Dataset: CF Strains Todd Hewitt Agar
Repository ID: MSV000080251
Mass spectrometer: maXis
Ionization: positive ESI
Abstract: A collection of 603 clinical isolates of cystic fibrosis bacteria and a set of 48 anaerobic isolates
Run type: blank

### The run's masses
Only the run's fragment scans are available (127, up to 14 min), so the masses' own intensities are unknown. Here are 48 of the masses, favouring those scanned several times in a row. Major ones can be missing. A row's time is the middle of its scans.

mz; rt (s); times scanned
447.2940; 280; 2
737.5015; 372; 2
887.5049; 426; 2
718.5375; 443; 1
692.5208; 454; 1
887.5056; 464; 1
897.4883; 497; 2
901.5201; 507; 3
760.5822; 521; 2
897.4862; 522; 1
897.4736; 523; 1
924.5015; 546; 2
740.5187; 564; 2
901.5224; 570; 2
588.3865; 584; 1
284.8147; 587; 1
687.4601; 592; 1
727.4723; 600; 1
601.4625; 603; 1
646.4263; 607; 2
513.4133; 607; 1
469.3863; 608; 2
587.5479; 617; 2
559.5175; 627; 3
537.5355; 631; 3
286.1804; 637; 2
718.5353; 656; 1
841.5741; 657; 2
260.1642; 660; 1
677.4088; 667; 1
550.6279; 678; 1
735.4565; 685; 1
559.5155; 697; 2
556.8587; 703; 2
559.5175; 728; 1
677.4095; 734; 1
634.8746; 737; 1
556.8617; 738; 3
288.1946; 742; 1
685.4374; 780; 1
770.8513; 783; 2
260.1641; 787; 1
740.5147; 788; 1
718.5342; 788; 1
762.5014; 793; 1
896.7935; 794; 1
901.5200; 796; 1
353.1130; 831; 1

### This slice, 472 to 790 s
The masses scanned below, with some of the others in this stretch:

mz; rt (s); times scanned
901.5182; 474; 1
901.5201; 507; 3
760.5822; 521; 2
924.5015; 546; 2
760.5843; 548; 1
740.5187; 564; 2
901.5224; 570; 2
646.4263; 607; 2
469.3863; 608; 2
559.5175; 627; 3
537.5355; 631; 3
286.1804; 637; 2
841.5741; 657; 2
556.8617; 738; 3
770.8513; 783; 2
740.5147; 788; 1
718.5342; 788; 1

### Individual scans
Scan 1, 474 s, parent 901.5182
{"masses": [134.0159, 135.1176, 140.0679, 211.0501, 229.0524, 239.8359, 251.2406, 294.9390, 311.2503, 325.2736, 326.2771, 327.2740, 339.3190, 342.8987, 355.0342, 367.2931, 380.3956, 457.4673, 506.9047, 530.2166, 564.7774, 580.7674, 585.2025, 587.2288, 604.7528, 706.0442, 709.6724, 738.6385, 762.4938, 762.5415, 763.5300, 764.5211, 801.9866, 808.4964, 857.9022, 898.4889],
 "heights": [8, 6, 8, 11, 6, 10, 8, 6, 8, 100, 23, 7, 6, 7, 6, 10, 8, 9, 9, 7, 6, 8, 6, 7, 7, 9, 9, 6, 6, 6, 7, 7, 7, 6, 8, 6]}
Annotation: Best ion formula, uncertain: C45H83KO13P+. This ion alone may not settle the call. Confidence 0.60.
Peaks: 135.1176 C10H15+ | 294.9390 C9H5KO7P+ | 325.2736 C20H37O3+ | 585.2025 C22H43KO13P+

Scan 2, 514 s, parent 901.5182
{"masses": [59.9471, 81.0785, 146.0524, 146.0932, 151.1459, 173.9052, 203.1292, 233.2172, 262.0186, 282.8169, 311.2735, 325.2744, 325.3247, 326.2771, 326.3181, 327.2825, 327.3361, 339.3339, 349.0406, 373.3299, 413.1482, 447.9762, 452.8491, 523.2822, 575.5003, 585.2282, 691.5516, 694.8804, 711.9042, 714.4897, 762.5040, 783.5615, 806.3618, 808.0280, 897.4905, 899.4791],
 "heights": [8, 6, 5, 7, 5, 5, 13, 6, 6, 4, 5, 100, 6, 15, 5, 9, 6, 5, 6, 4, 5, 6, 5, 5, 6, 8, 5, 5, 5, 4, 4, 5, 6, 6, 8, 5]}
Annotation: Best ion formula, uncertain: C45H83KO13P+. This ion alone may not settle the call. Confidence 0.73.
Peaks: 311.2735 C23H35+ | 325.2744 C20H37O3+ | 575.5003 C37H67O4+

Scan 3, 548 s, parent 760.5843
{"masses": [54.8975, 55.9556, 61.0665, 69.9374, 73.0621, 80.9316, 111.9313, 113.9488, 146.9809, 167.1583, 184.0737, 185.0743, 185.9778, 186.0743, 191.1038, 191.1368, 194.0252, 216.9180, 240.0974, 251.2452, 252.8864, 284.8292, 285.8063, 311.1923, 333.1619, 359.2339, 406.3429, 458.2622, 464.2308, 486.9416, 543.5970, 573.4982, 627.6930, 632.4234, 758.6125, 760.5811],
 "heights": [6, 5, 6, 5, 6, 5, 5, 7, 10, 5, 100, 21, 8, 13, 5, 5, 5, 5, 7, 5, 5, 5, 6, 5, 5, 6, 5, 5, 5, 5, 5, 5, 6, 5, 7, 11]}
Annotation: Likely the lipid PC 34:1 (C42H82NO8P, [M+H]+). Confidence 0.74.
Peaks: 185.9778 C2H5NO7P+ | 186.0743 C8H12NO4+ | 240.0974 C8H19NO5P+ | 573.4982 C34H70O4P+ | 632.4234 C33H63NO8P+ | 760.5811 C42H83NO8P+ precursor

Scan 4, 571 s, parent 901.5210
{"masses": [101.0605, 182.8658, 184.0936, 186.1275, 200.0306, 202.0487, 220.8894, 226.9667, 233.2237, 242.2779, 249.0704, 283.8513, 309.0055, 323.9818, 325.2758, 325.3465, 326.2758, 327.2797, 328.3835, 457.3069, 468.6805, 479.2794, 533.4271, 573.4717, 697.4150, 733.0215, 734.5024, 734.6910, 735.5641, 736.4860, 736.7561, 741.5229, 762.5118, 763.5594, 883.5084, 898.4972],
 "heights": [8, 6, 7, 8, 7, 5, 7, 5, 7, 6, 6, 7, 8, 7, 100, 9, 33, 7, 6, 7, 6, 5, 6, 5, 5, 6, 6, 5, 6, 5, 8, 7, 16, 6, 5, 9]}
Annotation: Best ion formula, uncertain: C45H83KO13P+. This ion alone may not settle the call.

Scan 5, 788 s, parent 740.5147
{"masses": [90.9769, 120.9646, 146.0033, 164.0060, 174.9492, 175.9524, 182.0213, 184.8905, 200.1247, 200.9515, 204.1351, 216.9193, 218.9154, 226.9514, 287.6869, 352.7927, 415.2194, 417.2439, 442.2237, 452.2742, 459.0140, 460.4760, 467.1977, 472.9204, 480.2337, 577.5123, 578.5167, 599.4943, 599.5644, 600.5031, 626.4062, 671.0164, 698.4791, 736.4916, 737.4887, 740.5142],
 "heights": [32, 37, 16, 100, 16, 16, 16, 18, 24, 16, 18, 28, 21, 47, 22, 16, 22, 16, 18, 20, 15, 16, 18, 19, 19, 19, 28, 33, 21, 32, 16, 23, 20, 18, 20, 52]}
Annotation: Best ion formula, uncertain: C39H76NNaO8P+. A better scan would help confirm this. Some main peaks are unassigned, so the spectrum may be mixed.

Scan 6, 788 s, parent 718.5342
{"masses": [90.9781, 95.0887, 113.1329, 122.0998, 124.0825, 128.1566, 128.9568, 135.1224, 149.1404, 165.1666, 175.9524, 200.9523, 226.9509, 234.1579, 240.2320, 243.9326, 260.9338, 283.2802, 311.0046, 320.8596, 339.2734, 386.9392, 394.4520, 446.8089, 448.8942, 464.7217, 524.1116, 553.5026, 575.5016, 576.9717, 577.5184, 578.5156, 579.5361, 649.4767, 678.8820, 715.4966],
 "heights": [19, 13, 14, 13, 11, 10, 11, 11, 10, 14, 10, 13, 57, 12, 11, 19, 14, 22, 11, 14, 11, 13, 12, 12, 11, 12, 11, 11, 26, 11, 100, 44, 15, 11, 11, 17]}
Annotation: Level 3: PE 34:1 | C39H76NO8P | [M+H]+.
Peaks: 113.1329 C8H17+ | 240.2320 C15H30NO+ | 575.5016 C37H67O4+ | 577.5184 C37H69O4+ | 578.5156 C36H68NO4+ | 579.5361 C37H71O4+ | 649.4767 C35H70O8P+ loss of C4H7N

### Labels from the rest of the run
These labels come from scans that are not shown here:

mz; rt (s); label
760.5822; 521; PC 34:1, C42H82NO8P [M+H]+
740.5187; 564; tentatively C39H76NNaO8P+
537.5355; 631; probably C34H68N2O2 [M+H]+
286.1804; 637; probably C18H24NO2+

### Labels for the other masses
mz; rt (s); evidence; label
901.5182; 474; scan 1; tentatively C45H83KO13P+
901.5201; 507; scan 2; tentatively C45H83KO13P+
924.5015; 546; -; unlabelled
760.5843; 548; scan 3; likely PC 34:1, C42H82NO8P [M+H]+
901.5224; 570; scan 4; tentatively C45H83KO13P+
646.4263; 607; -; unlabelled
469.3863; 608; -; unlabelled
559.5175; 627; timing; probably [M+Na]+ of the molecule that gives 537.5355 (C34H68N2O2)
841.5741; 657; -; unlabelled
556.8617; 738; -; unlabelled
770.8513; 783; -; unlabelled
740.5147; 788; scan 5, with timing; probably [M+Na]+ of the molecule that gives 718.5342 (PE 34:1)
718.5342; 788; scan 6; PE 34:1, C39H76NO8P [M+H]+

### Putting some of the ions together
- At 631 s, 2 masses probably come from one molecule, C34H68N2O2: 537.5355 [M+H]+ and 559.5175 [M+Na]+.
- At 788 s, 2 masses probably come from one molecule, PE 34:1 (C39H76NO8P): 718.5342 [M+H]+ and 740.5147 [M+Na]+.